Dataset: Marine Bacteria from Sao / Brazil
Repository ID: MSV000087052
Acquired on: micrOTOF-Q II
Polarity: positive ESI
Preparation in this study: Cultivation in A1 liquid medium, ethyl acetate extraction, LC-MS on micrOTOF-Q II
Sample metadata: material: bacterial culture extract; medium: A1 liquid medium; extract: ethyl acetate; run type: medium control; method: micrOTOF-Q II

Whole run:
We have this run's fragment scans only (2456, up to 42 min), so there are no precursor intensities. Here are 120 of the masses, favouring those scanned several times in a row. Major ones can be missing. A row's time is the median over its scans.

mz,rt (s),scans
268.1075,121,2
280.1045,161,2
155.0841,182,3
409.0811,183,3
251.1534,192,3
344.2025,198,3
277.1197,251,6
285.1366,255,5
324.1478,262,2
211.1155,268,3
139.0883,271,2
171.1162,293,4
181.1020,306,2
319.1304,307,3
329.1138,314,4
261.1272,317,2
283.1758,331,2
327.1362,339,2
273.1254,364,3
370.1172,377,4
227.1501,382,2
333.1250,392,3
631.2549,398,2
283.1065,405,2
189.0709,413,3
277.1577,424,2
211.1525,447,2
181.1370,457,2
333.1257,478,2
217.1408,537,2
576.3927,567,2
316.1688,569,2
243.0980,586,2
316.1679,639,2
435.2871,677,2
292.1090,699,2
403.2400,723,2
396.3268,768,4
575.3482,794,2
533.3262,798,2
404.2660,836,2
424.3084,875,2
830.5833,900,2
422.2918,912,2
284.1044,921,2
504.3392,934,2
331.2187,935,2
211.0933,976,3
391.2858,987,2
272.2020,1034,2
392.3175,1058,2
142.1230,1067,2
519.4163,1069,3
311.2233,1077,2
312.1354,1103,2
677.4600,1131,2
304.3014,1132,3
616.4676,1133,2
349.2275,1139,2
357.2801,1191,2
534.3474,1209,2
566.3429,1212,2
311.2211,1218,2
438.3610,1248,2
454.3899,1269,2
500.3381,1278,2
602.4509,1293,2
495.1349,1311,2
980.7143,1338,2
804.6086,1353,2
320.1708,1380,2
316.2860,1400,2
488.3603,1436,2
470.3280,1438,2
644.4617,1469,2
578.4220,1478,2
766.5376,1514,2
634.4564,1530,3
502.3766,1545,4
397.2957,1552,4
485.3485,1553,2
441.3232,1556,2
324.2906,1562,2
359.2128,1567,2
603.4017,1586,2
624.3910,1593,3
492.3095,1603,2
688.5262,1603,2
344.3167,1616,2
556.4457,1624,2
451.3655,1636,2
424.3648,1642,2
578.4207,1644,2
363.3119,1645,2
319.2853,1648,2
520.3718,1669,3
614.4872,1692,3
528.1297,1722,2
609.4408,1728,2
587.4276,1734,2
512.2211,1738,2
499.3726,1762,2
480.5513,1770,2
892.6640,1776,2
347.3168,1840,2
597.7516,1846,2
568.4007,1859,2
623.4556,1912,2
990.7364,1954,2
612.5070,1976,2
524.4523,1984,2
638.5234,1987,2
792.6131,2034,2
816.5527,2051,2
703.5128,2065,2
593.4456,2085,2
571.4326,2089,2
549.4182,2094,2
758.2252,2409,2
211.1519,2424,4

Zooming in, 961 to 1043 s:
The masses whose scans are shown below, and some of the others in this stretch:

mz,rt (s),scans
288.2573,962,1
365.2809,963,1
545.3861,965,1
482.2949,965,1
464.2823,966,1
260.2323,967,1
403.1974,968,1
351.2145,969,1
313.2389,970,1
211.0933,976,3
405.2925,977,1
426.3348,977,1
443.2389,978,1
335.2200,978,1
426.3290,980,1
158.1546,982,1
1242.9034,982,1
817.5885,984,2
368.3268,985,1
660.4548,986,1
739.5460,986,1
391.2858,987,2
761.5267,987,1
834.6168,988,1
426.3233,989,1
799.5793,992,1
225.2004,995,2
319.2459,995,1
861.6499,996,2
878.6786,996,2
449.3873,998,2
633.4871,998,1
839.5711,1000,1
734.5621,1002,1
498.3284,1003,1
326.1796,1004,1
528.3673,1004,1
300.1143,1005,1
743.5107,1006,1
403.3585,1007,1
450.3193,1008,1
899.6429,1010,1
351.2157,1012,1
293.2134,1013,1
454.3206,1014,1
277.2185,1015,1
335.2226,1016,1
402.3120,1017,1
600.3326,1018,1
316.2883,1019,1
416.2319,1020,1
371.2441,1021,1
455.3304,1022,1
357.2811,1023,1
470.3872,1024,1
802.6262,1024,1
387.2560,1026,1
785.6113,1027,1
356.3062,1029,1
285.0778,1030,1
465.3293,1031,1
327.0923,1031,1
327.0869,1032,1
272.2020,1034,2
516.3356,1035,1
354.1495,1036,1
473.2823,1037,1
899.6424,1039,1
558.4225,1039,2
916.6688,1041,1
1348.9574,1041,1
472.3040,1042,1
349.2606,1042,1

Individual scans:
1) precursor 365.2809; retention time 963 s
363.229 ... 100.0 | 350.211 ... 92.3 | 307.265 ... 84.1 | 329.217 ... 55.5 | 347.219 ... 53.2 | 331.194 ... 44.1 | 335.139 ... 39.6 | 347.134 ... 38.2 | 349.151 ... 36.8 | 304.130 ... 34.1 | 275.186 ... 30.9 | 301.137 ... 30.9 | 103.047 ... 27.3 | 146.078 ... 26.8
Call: Tentative composition C19H38N2NaO3+. Another ion of the same compound would help confirm this. Much of the strong signal is not assigned to this ion.

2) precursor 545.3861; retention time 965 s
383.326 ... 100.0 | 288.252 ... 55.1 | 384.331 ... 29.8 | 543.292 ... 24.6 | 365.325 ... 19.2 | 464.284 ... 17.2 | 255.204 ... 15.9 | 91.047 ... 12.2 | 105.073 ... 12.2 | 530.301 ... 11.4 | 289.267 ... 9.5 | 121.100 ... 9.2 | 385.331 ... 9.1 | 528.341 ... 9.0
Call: Tentative composition C33H53O6+.

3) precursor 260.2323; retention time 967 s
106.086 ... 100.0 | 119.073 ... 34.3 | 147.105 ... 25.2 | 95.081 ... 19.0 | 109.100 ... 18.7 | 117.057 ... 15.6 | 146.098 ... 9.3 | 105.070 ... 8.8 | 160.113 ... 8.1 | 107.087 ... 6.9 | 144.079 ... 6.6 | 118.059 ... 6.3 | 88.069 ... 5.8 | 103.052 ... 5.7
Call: Low-mass fragments fit 106.086 C4H12NO2+. No confident formula. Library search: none.

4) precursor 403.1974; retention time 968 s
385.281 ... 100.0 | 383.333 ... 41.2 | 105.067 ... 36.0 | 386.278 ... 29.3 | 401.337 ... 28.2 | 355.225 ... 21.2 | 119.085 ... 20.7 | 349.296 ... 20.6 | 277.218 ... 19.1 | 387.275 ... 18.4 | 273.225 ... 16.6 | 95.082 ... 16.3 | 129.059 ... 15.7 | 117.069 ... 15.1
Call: Low-mass fragments fit 119.085 C9H11+. No confident formula. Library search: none.

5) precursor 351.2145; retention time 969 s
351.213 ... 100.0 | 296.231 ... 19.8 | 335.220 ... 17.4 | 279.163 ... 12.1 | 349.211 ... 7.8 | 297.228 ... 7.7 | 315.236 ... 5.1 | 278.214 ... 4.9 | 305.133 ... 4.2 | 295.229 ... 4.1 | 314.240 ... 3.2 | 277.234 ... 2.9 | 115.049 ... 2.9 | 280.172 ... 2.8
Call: Mass differences fit HCl to 315.236. No confident formula. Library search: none.

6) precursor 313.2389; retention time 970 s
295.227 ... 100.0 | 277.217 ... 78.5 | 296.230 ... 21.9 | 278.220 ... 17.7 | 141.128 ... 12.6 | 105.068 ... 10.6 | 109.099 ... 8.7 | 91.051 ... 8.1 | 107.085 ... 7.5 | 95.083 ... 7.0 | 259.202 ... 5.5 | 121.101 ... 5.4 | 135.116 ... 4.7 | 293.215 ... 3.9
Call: C18H33O4+; most likely C18H32O4 as [M+H]+. No structure assigned.
Peaks: 295.227 C18H31O3+ (loss of H2O); 277.217 C18H29O2+ (loss of 2 H2O); 259.202 C18H27O+ (loss of 3 H2O); 141.128 C9H17O+ (loss of C9H16O3); 135.116 C10H15+ (loss of C8H18O4); 121.101 C9H13+ (loss of C9H20O4); 107.085 C8H11+; 105.068 C8H9+

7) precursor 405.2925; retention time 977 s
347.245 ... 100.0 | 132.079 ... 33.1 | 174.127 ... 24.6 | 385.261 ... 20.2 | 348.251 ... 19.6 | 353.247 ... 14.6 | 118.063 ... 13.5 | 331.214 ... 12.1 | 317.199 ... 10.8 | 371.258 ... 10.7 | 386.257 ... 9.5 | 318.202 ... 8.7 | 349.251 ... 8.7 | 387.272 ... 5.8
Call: Low-mass fragments fit 174.127 C12H16N+. No confident formula. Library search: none.

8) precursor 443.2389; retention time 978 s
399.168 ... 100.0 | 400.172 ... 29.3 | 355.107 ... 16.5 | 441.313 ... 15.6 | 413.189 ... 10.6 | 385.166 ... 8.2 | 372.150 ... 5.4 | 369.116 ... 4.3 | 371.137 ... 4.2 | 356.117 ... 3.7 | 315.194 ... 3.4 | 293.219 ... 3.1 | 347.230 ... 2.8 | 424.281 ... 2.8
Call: Composition C28H31N2O3+; not identified further. Likely class: Benzopyrans.
Peaks: 399.168 C25H23N2O3+ (loss of C3H8); 371.137 C23H19N2O3+ (loss of C5H12)

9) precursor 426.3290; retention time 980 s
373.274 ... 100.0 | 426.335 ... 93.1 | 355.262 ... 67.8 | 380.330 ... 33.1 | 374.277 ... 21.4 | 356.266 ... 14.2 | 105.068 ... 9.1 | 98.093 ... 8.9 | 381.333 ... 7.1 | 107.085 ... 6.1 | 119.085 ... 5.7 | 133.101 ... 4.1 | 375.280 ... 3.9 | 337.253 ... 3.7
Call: Low-mass fragments fit 119.085 C9H11+, 107.085 C8H11+. No confident formula. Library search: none.

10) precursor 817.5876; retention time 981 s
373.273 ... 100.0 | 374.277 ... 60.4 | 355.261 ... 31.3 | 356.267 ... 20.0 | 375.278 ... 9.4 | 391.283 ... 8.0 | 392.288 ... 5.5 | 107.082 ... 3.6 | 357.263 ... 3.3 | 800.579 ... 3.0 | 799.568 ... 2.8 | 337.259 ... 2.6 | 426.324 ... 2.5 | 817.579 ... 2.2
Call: Composition C48H81O10+; not identified further. Likely class: Steroids and steroid derivatives.
Peaks: 817.579 C48H81O10+ precursor; 391.283 C24H39O4+; 373.273 C24H37O3+; 355.261 C24H35O2+

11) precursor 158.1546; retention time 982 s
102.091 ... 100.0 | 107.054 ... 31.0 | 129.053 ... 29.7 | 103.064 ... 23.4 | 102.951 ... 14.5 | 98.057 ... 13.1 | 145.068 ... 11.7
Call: C9H20NO+; most likely C9H19NO as [M+H]+. No structure assigned. Much of the strong signal is not assigned to this ion.

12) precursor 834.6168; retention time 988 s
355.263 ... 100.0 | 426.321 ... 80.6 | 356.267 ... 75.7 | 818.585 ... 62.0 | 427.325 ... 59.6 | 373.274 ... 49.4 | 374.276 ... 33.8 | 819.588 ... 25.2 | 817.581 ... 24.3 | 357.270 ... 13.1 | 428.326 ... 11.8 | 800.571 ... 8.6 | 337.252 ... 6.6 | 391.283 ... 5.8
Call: Composition C48H84NO10+; not identified further. Likely class: Steroids and steroid derivatives.
Peaks: 817.581 C48H81O10+ (loss of NH3); 426.321 C24H44NO5+; 391.283 C24H39O4+; 373.274 C24H37O3+; 355.263 C24H35O2+; 337.252 C24H33O+

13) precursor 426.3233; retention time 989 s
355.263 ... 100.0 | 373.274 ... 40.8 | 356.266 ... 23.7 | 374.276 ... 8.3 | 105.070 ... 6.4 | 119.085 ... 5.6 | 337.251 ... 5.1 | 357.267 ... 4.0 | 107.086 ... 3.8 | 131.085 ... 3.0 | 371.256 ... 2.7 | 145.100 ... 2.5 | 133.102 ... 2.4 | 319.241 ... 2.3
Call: [M+NH4]+ of cholic acid (C24H40O5); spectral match. C12(C)CCC(O)CC1CC(O)C1C2CC(O)C2(C)C(C(C)CCC(=O)O)CCC12. Compound class: Lipids and lipid-like molecules > Steroids and steroid derivatives.
Peaks: 373.274 C24H37O3+ (loss of 2 H2O + NH3); 355.263 C24H35O2+; 337.251 C24H33O+; 145.100 C11H13+; 133.102 C10H13+; 131.085 C10H11+; 119.085 C9H11+; 107.086 C8H11+; 105.070 C8H9+

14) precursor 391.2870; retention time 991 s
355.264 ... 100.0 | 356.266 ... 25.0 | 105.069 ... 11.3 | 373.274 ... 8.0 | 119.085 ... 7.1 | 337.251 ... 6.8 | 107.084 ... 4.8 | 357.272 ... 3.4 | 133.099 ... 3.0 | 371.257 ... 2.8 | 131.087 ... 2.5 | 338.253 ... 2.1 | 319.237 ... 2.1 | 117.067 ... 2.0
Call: Likely cholic acid, CC(CCC(=O)O)C1CCC2C3C(O)CC4CC(O)CCC4(C)C3CC(O)C12C or a close isomer (C24H40O5, [M+H-H2O]+). Likely class: Steroids and steroid derivatives.
Peaks: 373.274 C24H37O3+ (loss of H2O); 355.264 C24H35O2+ (loss of 2 H2O); 337.251 C24H33O+ (loss of 3 H2O); 119.085 C9H11+; 107.084 C8H11+; 105.069 C8H9+

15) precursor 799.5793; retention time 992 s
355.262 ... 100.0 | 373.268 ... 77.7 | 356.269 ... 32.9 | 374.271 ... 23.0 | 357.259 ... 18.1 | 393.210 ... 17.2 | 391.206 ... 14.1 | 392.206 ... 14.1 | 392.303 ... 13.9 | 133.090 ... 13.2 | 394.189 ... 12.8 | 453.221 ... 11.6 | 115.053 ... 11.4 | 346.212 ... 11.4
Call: Tentative composition C48H79O9+. Another ion of the same compound would help confirm this.
Peaks: 393.210 C18H33O9+; 355.262 C24H35O2+; 115.053 C9H7+

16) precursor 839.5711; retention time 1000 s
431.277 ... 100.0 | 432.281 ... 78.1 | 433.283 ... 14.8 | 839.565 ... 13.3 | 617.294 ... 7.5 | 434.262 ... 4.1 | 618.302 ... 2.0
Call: Composition C48H80NaO10+; not identified further.

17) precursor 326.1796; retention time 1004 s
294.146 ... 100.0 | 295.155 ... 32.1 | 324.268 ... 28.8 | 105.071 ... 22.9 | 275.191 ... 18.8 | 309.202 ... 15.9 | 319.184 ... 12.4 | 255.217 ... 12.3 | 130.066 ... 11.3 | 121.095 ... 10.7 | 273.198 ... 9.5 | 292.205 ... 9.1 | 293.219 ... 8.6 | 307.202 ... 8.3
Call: Low-mass fragments fit 121.095 C4H13N2O2+. Ranked ion formulas (unconfirmed): C20H24NO3+, score 0.09. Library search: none.

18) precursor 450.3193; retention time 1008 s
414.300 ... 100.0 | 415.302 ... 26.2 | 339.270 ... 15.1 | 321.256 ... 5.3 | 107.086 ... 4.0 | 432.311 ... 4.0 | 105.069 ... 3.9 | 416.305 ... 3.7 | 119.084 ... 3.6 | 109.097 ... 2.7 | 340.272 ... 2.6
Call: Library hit: glycodeoxycholic acid; C26H43NO5; [M+H]+; CC(CCC(=O)NCC(=O)O)C1CCC2C3CCC4CC(O)CCC4(C)C3CC(O)C12C. Could also be Glycohyodeoxycholic acid (CC(CCC(=O)NCC(=O)O)C1CCC2C3CC(O)C4CC(O)CCC4(C)C3CCC12C). Belongs to Lipids and lipid-like molecules / Steroids and steroid derivatives.
Peaks: 432.311 C26H42NO4+ (loss of H2O); 414.300 C26H40NO3+ (loss of 2 H2O); 321.256 C24H33+

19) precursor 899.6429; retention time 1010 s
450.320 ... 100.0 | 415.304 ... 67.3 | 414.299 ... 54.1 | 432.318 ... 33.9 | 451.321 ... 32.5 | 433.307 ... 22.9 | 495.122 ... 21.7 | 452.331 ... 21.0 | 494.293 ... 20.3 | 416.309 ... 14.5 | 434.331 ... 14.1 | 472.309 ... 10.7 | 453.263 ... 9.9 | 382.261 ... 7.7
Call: Composition C52H87N2O10+; not identified further. Likely class: Steroids and steroid derivatives.
Peaks: 494.293 C23H44NO10+; 472.309 C21H46NO10+; 450.320 C26H44NO5+; 415.304 C23H43O6+; 414.299 C26H40NO3+

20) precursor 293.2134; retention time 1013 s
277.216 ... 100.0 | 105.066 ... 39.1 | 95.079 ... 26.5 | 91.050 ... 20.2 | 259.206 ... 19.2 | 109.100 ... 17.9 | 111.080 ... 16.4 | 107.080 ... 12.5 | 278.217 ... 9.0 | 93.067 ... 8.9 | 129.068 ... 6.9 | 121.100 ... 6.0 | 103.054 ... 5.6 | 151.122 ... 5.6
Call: Tentative composition C18H29O3+.

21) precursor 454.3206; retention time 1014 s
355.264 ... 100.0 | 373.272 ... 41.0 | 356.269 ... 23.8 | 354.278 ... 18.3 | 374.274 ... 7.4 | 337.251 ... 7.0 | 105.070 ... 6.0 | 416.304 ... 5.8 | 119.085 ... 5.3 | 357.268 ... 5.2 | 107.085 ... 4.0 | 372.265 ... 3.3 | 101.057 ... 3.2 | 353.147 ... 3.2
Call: Tentative composition C25H44NO6+.
Peaks: 373.272 C24H37O3+; 355.264 C24H35O2+; 354.278 C24H36NO+; 337.251 C24H33O+; 119.085 C9H11+; 105.070 C8H9+

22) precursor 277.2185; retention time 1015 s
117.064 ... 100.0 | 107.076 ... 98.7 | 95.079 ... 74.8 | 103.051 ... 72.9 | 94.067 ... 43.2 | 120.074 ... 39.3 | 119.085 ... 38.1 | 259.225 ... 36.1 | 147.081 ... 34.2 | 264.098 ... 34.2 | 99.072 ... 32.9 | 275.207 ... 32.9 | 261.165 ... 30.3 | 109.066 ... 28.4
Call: Low-mass fragments fit 109.066 C7H9O+. No confident formula. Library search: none.

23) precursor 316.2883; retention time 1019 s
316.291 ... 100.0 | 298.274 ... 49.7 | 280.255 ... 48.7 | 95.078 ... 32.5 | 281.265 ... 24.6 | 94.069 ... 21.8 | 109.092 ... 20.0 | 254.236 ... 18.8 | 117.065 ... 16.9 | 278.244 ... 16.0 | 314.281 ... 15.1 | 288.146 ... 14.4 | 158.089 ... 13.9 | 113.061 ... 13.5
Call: Mass differences fit H2O to 298.274. No confident formula. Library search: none.

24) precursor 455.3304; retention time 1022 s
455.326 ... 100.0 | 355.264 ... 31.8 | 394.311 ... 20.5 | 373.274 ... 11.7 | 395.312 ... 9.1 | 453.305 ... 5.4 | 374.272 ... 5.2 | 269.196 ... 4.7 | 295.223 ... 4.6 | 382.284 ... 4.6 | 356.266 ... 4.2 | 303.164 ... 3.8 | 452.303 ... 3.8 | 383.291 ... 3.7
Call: Ranked ion formulas (unconfirmed): C28H43N2O3+, score 0.14. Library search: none.

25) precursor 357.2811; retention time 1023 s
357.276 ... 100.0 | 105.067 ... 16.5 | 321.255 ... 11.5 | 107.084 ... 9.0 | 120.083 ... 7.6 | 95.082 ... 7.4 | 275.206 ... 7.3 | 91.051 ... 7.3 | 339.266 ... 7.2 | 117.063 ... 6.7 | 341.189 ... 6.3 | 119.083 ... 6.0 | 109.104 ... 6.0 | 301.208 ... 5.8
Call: Mass differences fit H2O to 339.266, 2 H2O to 321.255. No confident formula. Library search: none.

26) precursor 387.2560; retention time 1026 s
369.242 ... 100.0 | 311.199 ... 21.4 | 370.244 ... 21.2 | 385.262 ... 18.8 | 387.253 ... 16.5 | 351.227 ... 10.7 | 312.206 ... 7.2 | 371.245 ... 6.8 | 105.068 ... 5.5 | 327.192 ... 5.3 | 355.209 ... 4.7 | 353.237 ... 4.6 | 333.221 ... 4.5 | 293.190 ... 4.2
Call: C24H35O4+ fits the precursor's mass; [M+H]+ of C24H34O4. Structure not assigned.
Peaks: 387.253 C24H35O4+ precursor; 369.242 C24H33O3+ (loss of H2O); 351.227 C24H31O2+ (loss of 2 H2O); 333.221 C24H29O+ (loss of 3 H2O); 327.192 C21H27O3+ (loss of C3H8O); 311.199 C21H27O2+ (loss of C3H8O2); 293.190 C21H25O+; 105.068 C8H9+

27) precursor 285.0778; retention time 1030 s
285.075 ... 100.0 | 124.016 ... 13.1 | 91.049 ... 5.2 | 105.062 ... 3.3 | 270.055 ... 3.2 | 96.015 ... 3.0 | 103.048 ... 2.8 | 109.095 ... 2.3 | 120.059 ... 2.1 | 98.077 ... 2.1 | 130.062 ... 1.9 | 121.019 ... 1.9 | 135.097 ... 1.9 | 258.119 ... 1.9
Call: Low-mass fragments fit 103.048 C3H7N2O2+. No confident formula. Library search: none.

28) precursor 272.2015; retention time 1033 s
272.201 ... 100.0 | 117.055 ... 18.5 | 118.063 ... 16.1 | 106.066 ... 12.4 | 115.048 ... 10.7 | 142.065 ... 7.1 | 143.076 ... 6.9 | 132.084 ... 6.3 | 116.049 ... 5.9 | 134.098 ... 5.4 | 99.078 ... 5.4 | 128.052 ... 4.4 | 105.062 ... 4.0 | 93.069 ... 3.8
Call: Low-mass fragments fit 142.065 C10H8N+, 116.049 C8H6N+. No confident formula. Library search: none.

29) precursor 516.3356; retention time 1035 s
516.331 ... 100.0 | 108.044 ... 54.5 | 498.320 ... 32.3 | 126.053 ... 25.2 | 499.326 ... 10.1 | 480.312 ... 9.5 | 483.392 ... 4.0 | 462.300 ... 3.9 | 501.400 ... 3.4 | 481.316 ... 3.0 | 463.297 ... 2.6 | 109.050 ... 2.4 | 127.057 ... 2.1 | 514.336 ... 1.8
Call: Tentative composition C30H46NO6+.
Peaks: 516.331 C30H46NO6+ precursor; 498.320 C30H44NO5+ (loss of H2O); 480.312 C30H42NO4+ (loss of 2 H2O); 462.300 C30H40NO3+ (loss of 3 H2O); 126.053 C6H8NO2+; 108.044 C6H6NO+

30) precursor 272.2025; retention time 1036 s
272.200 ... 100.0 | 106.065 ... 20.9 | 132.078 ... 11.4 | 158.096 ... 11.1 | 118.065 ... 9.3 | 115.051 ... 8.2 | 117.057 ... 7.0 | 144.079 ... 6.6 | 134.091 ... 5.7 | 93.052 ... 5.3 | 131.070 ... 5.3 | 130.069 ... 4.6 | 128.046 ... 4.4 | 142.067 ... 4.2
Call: Tentative composition C18H26NO+.

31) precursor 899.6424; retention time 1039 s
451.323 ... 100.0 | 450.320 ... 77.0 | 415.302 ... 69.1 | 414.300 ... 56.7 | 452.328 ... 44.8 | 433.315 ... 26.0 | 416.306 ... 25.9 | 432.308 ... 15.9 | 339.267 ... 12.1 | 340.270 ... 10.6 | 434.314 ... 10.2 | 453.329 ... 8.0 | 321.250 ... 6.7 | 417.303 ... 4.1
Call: Composition C52H87N2O10+; not identified further. Likely class: Steroids and steroid derivatives.
Peaks: 450.320 C26H44NO5+; 432.308 C26H42NO4+; 415.302 C23H43O6+; 414.300 C26H40NO3+; 339.267 C24H35O+

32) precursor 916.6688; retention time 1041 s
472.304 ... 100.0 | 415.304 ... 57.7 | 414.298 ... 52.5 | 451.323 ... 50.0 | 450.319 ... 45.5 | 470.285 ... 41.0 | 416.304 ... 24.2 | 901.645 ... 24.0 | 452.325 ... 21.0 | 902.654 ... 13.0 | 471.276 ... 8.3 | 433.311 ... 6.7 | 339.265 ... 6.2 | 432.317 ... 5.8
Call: Composition C52H90N3O10+; not identified further. Another ion of the same compound would help confirm this.
Peaks: 472.304 C28H42NO5+; 451.323 C23H47O8+; 416.304 C28H38N3+; 415.304 C23H43O6+; 414.298 C26H40NO3+

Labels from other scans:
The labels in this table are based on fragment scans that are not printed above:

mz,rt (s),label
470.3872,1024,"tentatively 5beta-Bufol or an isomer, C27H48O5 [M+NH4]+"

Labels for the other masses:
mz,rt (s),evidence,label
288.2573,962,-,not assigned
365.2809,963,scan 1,tentatively C19H38N2NaO3+ (the spectrum may be mixed)
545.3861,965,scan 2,tentatively C33H53O6+
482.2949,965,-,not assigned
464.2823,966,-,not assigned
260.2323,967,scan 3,not assigned
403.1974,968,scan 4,not assigned
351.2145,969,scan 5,not assigned
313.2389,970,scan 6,probably C18H32O4 [M+H]+
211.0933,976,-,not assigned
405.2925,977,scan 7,not assigned
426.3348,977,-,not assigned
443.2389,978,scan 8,C28H31N2O3+
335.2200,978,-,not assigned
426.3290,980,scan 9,not assigned
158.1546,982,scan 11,probably C9H19NO [M+H]+ (the spectrum may be mixed)
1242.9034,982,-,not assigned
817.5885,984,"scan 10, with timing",probably [2M+H]+ of the molecule that gives 426.3233 (putatively cholic acid)
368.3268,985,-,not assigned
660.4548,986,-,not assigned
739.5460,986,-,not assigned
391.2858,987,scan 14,"likely cholic acid or an isomer, C24H40O5 [M+H-H2O]+"
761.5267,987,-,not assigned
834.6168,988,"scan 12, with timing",probably [2M+NH4]+ of the molecule that gives 426.3233 (putatively cholic acid)
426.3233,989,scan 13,"putatively cholic acid, C24H40O5 [M+NH4]+"
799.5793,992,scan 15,tentatively C48H79O9+
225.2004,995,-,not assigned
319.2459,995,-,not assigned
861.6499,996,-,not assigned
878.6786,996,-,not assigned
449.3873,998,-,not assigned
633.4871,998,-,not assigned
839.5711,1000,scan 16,C48H80NaO10+
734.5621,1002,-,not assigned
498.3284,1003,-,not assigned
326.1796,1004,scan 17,not assigned
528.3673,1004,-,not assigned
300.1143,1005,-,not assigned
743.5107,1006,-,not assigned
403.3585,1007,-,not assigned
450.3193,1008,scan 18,"putatively glycodeoxycholic acid or an isomer, C26H43NO5 [M+H]+"
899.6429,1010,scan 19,C52H87N2O10+
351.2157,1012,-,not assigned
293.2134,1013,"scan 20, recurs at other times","tentatively C18H29O3+ (perhaps background, or a peak's tail)"
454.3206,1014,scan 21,tentatively C25H44NO6+
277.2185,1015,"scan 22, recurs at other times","not assigned (perhaps background, or a peak's tail)"
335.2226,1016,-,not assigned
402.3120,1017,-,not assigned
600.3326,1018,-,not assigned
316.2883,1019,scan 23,not assigned
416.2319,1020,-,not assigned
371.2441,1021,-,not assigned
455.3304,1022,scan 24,not assigned
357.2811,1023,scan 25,not assigned
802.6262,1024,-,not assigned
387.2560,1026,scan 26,probably C24H34O4 [M+H]+
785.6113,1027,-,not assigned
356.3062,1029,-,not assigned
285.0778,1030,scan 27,not assigned
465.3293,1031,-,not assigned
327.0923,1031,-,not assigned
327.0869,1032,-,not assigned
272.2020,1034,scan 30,tentatively C18H26NO+
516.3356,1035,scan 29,tentatively C30H46NO6+
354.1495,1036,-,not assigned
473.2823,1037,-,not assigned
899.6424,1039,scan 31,C52H87N2O10+
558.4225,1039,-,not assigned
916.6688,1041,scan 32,probably C52H90N3O10+
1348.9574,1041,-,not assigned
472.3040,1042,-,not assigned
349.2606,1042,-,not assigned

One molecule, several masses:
- At 989 s, 3 masses probably come from one molecule, putatively cholic acid (C24H40O5): 426.3233 [M+NH4]+, 817.5885 [2M+H]+ and 834.6168 [2M+NH4]+.